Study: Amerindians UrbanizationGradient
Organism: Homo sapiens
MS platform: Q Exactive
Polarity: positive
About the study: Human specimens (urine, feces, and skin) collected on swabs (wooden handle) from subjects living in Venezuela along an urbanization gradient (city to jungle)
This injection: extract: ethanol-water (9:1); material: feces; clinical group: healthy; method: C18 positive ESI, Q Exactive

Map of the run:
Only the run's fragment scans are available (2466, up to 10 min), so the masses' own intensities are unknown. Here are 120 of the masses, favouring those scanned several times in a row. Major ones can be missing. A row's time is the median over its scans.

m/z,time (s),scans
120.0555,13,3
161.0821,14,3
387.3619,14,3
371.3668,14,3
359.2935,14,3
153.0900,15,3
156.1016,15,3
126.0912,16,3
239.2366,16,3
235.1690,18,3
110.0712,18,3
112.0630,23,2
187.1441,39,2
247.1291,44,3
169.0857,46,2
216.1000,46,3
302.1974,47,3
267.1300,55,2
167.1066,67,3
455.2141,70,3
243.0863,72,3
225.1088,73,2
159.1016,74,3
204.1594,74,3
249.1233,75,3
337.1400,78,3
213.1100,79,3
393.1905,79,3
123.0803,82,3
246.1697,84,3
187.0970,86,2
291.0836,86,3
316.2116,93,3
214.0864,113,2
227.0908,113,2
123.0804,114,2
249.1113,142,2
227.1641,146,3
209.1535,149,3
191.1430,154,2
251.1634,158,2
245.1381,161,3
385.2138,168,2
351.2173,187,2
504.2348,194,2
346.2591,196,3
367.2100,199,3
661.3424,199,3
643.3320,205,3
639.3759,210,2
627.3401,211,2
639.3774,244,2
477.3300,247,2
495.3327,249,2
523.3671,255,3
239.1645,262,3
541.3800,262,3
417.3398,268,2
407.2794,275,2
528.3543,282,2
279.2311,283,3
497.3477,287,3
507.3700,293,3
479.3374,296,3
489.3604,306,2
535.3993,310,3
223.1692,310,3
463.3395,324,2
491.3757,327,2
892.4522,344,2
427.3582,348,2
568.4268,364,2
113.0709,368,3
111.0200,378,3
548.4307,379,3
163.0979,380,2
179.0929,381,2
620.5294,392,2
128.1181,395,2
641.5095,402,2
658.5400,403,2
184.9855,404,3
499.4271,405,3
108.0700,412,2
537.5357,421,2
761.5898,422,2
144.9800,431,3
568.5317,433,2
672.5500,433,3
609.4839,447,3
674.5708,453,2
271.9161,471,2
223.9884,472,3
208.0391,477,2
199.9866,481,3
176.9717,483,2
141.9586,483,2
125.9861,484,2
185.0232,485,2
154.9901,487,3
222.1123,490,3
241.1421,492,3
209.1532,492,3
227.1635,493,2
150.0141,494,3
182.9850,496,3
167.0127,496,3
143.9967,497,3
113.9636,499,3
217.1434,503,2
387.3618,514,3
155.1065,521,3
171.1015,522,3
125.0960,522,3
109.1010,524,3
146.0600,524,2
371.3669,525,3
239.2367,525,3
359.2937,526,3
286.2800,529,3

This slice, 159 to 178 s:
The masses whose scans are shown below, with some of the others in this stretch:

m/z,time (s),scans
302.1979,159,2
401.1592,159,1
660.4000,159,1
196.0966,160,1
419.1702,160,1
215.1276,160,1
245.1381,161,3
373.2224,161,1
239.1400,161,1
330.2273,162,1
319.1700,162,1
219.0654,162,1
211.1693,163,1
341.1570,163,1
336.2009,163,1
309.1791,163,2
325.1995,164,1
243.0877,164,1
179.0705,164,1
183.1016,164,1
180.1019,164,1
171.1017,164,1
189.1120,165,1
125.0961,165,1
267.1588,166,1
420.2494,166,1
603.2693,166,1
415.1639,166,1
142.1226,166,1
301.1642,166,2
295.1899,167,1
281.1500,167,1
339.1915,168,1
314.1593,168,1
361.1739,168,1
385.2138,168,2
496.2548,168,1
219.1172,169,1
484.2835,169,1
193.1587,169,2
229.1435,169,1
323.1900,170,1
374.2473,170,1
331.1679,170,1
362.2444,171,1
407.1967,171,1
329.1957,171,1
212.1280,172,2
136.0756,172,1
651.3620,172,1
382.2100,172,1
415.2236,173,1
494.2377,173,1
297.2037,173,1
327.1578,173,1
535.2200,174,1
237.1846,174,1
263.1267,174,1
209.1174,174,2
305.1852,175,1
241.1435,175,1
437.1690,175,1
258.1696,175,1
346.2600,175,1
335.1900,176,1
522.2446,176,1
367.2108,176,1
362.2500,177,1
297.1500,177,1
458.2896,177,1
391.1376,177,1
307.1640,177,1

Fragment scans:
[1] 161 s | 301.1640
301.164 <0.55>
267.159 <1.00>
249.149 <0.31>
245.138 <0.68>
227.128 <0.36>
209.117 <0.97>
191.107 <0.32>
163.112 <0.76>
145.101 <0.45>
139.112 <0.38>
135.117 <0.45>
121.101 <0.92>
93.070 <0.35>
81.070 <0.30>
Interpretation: Neutral losses: C6H10O5 to 139.112. The ion is C15H25O6+. Confidence 0.93.

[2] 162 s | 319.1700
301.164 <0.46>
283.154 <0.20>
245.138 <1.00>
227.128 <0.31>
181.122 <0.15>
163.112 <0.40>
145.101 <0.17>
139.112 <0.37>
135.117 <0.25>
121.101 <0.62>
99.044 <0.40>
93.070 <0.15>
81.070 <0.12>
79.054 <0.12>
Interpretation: By mass alone: 145.101 C11H13+, 93.070 C7H9+, 81.070 C6H9+, 79.054 C6H7+.

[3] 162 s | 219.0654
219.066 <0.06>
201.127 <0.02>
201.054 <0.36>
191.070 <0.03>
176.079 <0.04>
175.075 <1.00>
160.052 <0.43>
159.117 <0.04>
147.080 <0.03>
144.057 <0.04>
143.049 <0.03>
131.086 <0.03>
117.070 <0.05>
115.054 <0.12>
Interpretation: Fragment formulas: 201.054 C12H9O3+, 175.075 C11H11O2+, 117.070 C9H9+, 115.054 C9H7+. Likely formula C12H10O4 ([M+H]+, ion C12H11O4+). Confidence 0.98.
Structure candidates for C12H10O4 [M+H]+, most likely first:
COc1cc(C(=O)O)cc2cccc(O)c12 9%
6-hydroxy-4-methoxynaphthalene-2-carboxylic acid, COc1cc(C(=O)O)cc2ccc(O)cc12 3%
not listed 88%

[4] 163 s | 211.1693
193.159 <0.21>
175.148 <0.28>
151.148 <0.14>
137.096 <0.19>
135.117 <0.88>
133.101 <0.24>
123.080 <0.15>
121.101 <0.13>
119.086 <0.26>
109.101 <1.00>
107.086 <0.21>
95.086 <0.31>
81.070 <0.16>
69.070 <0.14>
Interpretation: Assigned ions: 109.101 C8H13+, 95.086 C7H11+. The ion is C13H23O2+. Confidence 1.00.

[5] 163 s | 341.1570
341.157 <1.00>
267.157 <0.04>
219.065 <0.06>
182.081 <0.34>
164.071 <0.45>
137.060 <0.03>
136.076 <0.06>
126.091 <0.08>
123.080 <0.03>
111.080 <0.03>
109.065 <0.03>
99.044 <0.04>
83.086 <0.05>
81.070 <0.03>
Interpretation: The ion is C15H26NaO7+. Another ion of the same compound would help confirm this.

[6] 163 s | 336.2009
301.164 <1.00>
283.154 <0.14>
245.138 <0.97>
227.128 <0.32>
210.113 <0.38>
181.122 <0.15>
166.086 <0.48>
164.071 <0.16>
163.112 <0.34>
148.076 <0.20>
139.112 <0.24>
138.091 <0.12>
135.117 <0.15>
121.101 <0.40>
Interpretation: The ion is C15H30NO7+. Confidence 0.99.

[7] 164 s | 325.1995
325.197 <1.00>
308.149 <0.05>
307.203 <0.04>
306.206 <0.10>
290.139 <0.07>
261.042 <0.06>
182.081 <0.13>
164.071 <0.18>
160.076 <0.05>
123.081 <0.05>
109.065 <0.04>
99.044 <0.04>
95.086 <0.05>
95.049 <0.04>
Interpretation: By mass alone: 95.086 C7H11+.

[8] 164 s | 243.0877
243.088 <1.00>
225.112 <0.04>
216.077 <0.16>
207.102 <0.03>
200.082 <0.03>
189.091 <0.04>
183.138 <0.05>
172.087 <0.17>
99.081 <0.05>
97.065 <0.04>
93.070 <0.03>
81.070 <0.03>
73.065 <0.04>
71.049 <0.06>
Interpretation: Neutral losses: HCN to 216.077, HNCO to 200.082. [M+H]+ of C12H10N4O2, probably lumichrome, Cc1cc2nc3[nH]c(=O)[nH]c(=O)c3nc2cc1C.

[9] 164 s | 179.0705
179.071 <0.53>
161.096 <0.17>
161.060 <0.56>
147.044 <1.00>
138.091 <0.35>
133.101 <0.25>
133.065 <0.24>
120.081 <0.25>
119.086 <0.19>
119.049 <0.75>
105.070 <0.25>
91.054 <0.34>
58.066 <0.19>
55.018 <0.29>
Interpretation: Neutral losses: H2O to 161.060, CH4O to 147.044, C2H4O2 to 119.049, C2H2O3 to 105.070. By mass alone: 119.086 C9H11+, 105.070 C8H9+, 91.054 C7H7+, 58.066 C3H8N+, 55.018 C3H3O+.

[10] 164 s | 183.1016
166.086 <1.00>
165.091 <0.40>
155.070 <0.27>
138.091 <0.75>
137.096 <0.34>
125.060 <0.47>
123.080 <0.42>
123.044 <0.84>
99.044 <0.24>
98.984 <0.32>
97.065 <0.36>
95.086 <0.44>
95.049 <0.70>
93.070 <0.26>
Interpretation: Neutral losses: H2O to 165.091, C2H4 to 155.070, CH2O2 to 137.096, C2H4O2 to 123.080. Assigned ions: 123.044 C7H7O2+, 95.049 C6H7O+. Likely formula C10H14O3 ([M+H]+, ion C10H15O3+). Confidence 0.75.
Structure candidates for C10H14O3 [M+H]+, most likely first:
Ramulosin, CC1CC2CCCC(O)=C2C(=O)O1 5%
Xylariolide F, Cc1oc(=O)ccc1CCC(C)O 5%
not listed 90%

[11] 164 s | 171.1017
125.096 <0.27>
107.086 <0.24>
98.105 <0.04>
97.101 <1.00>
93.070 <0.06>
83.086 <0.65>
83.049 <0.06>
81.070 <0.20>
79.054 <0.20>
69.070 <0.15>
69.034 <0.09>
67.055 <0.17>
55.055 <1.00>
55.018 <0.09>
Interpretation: Fragments: 97.101 C7H13+, 55.055 C4H7+. The ion is C9H15O3+. Confidence 1.00.

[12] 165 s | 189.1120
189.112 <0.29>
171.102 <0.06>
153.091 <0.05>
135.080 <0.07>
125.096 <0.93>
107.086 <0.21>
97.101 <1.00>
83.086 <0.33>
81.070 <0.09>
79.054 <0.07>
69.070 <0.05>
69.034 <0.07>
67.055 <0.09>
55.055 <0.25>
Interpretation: Likely formula C9H16O4 ([M+H]+, ion C9H17O4+). Confidence 0.98.
Structure candidates for C9H16O4 [M+H]+, most likely first:
Azelaic acid, O=C(O)CCCCCCCC(=O)O 43%
3-ethylheptanedioic acid, CCC(CCCC(=O)O)CC(=O)O 3%
3,4-dimethylheptanedioic acid, CC(CCC(=O)O)C(C)CC(=O)O 3%
not listed 51%

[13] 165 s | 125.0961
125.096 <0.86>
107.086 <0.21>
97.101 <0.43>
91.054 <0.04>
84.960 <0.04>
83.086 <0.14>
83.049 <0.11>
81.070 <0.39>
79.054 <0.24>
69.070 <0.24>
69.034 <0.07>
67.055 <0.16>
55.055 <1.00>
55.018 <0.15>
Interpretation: Peaks explained: 97.101 C7H13+, 81.070 C6H9+, 55.055 C4H7+. The ion is C8H13O+. Confidence 1.00.

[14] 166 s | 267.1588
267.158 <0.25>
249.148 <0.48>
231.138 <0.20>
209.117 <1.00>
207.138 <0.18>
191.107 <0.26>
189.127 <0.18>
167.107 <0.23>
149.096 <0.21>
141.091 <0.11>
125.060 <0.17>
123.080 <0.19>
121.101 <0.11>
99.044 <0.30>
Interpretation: The ion is C15H23O4+. Confidence 1.00.

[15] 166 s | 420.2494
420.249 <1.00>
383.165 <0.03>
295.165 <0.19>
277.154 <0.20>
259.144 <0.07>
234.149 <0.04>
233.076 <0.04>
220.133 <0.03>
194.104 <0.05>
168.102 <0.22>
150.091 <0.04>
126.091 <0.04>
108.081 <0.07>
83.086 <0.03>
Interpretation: Best ion formula, uncertain: C22H34N3O5+. A better scan would help confirm this. Confidence 0.75.

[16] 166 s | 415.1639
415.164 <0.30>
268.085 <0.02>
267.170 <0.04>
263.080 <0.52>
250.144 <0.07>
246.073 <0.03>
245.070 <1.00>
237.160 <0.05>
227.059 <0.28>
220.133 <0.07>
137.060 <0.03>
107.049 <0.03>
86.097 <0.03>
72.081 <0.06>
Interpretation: By mass alone: 72.081 C4H10N+. Candidate ion formulas, none certain: C17H27N4O6S+, score 0.13.

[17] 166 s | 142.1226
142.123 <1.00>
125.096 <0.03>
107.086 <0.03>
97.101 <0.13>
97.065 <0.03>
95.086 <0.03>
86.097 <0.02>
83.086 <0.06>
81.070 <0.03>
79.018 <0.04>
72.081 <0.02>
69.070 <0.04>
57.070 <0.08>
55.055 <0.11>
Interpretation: Fragment formulas: 97.101 C7H13+, 55.055 C4H7+. Best ion formula, uncertain: C8H16NO+. Confidence 0.63.

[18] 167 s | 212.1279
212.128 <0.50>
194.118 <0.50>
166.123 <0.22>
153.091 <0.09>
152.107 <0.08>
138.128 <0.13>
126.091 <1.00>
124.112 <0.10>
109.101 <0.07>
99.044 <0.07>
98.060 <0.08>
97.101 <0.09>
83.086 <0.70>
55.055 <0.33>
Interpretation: The ion is C11H18NO3+. Confidence 1.00.

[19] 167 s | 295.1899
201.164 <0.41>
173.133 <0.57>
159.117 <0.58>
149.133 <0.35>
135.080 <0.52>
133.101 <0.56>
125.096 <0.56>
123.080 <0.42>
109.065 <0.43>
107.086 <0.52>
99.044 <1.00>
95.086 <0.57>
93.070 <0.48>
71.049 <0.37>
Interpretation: Neutral losses: C6H10O4 to 149.133. Likely formula C17H26O4 ([M+H]+, ion C17H27O4+). Confidence 0.80.

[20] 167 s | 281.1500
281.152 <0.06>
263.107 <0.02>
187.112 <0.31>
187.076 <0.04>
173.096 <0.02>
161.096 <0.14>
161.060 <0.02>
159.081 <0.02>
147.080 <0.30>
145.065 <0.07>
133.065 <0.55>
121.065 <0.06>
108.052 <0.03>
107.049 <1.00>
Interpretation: Candidate ion formulas, none certain: C14H21N2O4+, score 0.25.

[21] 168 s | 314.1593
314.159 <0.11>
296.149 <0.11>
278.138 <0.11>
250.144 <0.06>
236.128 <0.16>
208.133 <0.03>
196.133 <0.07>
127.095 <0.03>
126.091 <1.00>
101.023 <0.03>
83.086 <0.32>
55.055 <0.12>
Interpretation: The ion is C15H24NO6+. Confidence 0.97. Likely class: Carboxylic acids and derivatives.

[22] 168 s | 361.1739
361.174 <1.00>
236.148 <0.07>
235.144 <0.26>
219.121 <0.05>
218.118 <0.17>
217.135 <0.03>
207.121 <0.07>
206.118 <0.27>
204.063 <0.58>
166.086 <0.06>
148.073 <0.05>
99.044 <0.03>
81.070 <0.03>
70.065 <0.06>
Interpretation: By mass alone: 81.070 C6H9+, 70.065 C4H8N+.

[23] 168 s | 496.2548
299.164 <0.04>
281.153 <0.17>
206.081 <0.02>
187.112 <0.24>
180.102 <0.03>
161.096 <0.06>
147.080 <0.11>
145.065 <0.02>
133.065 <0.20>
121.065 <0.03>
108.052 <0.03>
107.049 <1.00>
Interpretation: Peaks explained: 187.112 C13H15O+, 107.049 C7H7O+. Tentatively OCC1OC(OC(CCc2ccc(O)cc2)CC(O)CCc2ccc(O)cc2)C(O)C(O)C1O or a related isomer (C25H34O9, [M+NH4]+). Confidence 0.52.

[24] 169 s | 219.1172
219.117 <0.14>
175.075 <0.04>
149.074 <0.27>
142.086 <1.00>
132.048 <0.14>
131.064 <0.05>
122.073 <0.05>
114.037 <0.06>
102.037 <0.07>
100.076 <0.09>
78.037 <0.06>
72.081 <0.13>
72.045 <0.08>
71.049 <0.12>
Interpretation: Fragments: 149.074 C5H13N2OS+, 142.086 C7H12NO2+, 132.048 C5H10NOS+. Likely formula C9H18N2O2S ([M+H]+, ion C9H19N2O2S+). Confidence 0.97.
Structure candidates for C9H18N2O2S [M+H]+, most likely first:
CC(C)C(=O)NCCC(=O)NCCS (in silico) 16%
N-[3-oxo-3-(2-sulfanylethylamino)propyl]butanamide, CCCC(=O)NCCC(=O)NCCS 8%
not listed 76%

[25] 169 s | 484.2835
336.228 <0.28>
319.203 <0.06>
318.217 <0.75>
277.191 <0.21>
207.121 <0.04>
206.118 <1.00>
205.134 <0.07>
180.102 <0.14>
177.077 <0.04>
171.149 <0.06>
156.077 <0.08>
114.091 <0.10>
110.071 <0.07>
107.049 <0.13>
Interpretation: [M+H]+ of C27H37N3O5; best candidate, uncertain: CC(=O)NCCCCN(CCCNC(=O)CCc1ccc(O)cc1)C(=O)CCc1ccc(O)cc1. Confidence 0.65.
Structure candidates for C27H37N3O5 [M+H]+, most likely first:
CC(=O)NCCCCN(CCCNC(=O)CCc1ccc(O)cc1)C(=O)CCc1ccc(O)cc1 65%
not listed 35%

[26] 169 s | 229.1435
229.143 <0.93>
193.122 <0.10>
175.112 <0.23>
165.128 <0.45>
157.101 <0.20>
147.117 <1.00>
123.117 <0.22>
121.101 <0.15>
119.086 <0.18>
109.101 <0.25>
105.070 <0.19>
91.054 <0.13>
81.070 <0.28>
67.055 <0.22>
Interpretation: Tentative: FA 12:2;O2 (C12H20O4, [M+H]+).

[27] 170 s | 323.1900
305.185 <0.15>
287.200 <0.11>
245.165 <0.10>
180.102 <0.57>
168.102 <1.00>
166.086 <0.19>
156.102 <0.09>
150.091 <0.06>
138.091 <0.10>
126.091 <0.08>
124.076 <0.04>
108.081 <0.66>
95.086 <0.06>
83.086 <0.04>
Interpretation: By mass alone: 108.081 C7H10N+, 95.086 C7H11+.

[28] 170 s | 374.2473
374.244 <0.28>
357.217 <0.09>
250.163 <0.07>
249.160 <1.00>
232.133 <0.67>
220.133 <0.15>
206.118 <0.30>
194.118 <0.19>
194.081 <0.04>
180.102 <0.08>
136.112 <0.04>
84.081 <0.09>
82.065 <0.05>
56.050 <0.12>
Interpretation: By mass alone: 84.081 C5H10N+, 82.065 C5H8N+, 56.050 C3H6N+.

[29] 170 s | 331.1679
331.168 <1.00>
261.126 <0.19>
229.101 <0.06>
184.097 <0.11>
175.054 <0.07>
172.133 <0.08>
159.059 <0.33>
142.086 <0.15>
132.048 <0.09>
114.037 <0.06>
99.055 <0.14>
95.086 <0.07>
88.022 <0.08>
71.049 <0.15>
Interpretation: By mass alone: 99.055 C4H7N2O+, 95.086 C7H11+, 71.049 C4H7O+. Candidate ion formulas, none certain: C15H27N2O4S+, score 0.24.

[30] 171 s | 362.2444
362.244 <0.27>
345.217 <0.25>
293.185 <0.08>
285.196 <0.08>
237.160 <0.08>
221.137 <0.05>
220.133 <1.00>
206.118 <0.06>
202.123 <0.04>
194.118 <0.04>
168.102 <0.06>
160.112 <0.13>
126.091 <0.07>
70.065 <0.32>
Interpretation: Neutral losses: NH3 to 345.217. Best ion formula, uncertain: C20H32N3O3+. A better scan would help confirm this. Confidence 0.69.

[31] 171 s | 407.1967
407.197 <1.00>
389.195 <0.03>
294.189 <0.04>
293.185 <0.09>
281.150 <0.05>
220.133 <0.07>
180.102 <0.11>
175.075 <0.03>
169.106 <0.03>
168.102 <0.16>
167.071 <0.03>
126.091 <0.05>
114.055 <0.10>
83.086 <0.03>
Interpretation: By mass alone: 114.055 C5H8NO2+, 83.086 C6H11+. Candidate ion formulas, none certain: C24H27N2O4+, score 0.30.

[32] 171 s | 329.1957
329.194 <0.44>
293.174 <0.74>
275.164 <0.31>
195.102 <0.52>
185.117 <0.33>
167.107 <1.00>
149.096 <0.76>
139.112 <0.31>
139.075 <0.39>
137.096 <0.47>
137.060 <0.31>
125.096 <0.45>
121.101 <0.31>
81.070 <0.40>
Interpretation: Neutral losses: 2 H2O to 293.174, 3 H2O to 275.164. Peaks explained: 167.107 C10H15O2+, 149.096 C10H13O+. Likely formula C17H28O6 ([M+H]+, ion C17H29O6+). Confidence 0.79.

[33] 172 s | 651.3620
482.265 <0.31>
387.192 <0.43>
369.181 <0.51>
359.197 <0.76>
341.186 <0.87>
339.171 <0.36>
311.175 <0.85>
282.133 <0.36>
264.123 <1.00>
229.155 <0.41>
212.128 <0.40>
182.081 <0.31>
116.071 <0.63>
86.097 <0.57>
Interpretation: Likely formula C32H50N4O10 ([M+H]+, ion C32H51N4O10+). Confidence 0.86.

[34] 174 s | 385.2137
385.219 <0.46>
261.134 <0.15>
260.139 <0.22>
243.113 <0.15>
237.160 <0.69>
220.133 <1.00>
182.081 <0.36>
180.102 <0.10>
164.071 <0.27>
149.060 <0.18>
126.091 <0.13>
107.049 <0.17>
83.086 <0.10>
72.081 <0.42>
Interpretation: Best ion formula, uncertain: C22H29N2O4+. Confidence 0.65.

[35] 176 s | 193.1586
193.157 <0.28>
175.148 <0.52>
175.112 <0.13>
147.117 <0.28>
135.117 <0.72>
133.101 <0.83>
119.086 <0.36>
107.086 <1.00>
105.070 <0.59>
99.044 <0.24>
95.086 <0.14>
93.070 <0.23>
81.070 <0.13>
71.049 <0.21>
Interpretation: The ion is C13H21O+. Confidence 1.00.

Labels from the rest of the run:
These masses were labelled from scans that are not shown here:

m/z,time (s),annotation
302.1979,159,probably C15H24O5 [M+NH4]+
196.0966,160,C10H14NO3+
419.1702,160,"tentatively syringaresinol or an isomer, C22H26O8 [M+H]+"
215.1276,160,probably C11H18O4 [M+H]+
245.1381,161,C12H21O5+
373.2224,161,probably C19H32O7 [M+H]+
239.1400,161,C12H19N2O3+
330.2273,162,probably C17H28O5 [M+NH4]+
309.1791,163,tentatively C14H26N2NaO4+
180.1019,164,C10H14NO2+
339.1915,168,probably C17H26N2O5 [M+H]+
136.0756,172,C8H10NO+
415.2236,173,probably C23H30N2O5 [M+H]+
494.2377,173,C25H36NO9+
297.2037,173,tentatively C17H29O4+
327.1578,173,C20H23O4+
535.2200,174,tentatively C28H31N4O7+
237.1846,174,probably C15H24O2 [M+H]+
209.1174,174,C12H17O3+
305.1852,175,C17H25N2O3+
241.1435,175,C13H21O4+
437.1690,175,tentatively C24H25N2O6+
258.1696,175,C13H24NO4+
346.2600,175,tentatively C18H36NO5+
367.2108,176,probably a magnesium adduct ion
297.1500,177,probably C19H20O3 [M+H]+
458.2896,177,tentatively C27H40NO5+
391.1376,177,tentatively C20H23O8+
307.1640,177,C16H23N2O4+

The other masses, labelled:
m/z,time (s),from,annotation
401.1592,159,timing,probably [M+H-H2O]+ of the molecule that gives 419.1702 (tentatively syringaresinol or an isomer)
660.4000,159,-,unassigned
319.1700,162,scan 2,unassigned
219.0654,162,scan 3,probably C12H10O4 [M+H]+
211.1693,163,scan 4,C13H23O2+
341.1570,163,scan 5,probably C15H26NaO7+
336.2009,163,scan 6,C15H30NO7+
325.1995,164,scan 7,unassigned
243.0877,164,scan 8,"likely lumichrome, C12H10N4O2 [M+H]+"
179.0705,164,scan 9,unassigned
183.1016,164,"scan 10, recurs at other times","probably C10H14O3 [M+H]+ (perhaps background, or a peak's tail)"
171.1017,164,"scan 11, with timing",probably [M+H-H2O]+ of the molecule that gives 189.1120 (C9H16O4)
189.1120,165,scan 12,probably C9H16O4 [M+H]+
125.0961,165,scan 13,C8H13O+
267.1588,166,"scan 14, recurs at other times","C15H23O4+ (perhaps background, or a peak's tail)"
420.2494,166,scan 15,tentatively C22H34N3O5+
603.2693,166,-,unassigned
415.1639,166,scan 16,unassigned
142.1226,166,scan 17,tentatively C8H16NO+
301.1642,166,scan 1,C15H25O6+
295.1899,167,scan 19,probably C17H26O4 [M+H]+
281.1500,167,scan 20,unassigned
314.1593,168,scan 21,C15H24NO6+
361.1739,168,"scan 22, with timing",probably [M+Na]+ of the molecule that gives 339.1915 (C17H26N2O5)
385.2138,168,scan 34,tentatively C22H29N2O4+
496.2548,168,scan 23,"tentatively OCC1OC(OC(CCc2ccc(O)cc2)CC(O)CCc2ccc(O)cc2)C(O)C(O)C1O or an isomer, C25H34O9 [M+NH4]+"
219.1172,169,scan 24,probably C9H18N2O2S [M+H]+
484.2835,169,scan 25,"tentatively CC(=O)NCCCCN(CCCNC(=O)CCc1ccc(O)cc1)C(=O)CCc1ccc(O)cc1, C27H37N3O5 [M+H]+"
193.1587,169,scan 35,C13H21O+
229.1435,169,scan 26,"tentatively FA 12:2;O2 or an isomer, C12H20O4 [M+H]+"
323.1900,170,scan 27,unassigned
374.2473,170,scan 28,unassigned
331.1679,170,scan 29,unassigned
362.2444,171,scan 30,tentatively C20H32N3O3+
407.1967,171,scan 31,unassigned
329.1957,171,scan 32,probably C17H28O6 [M+H]+
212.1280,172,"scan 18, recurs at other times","C11H18NO3+ (perhaps background, or a peak's tail)"
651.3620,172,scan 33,probably C32H50N4O10 [M+H]+
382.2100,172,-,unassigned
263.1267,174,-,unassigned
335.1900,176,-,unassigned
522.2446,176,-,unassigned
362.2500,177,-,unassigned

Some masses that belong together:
- At 160 s, 2 masses probably come from one molecule, tentatively syringaresinol or an isomer (C22H26O8): 419.1702 [M+H]+ and 401.1592 [M+H-H2O]+.
- At 165 s, 2 masses probably come from one molecule, C9H16O4: 189.1120 [M+H]+ and 171.1017 [M+H-H2O]+.
- At 168 s, 2 masses probably come from one molecule, C17H26N2O5: 339.1915 [M+H]+ and 361.1739 [M+Na]+.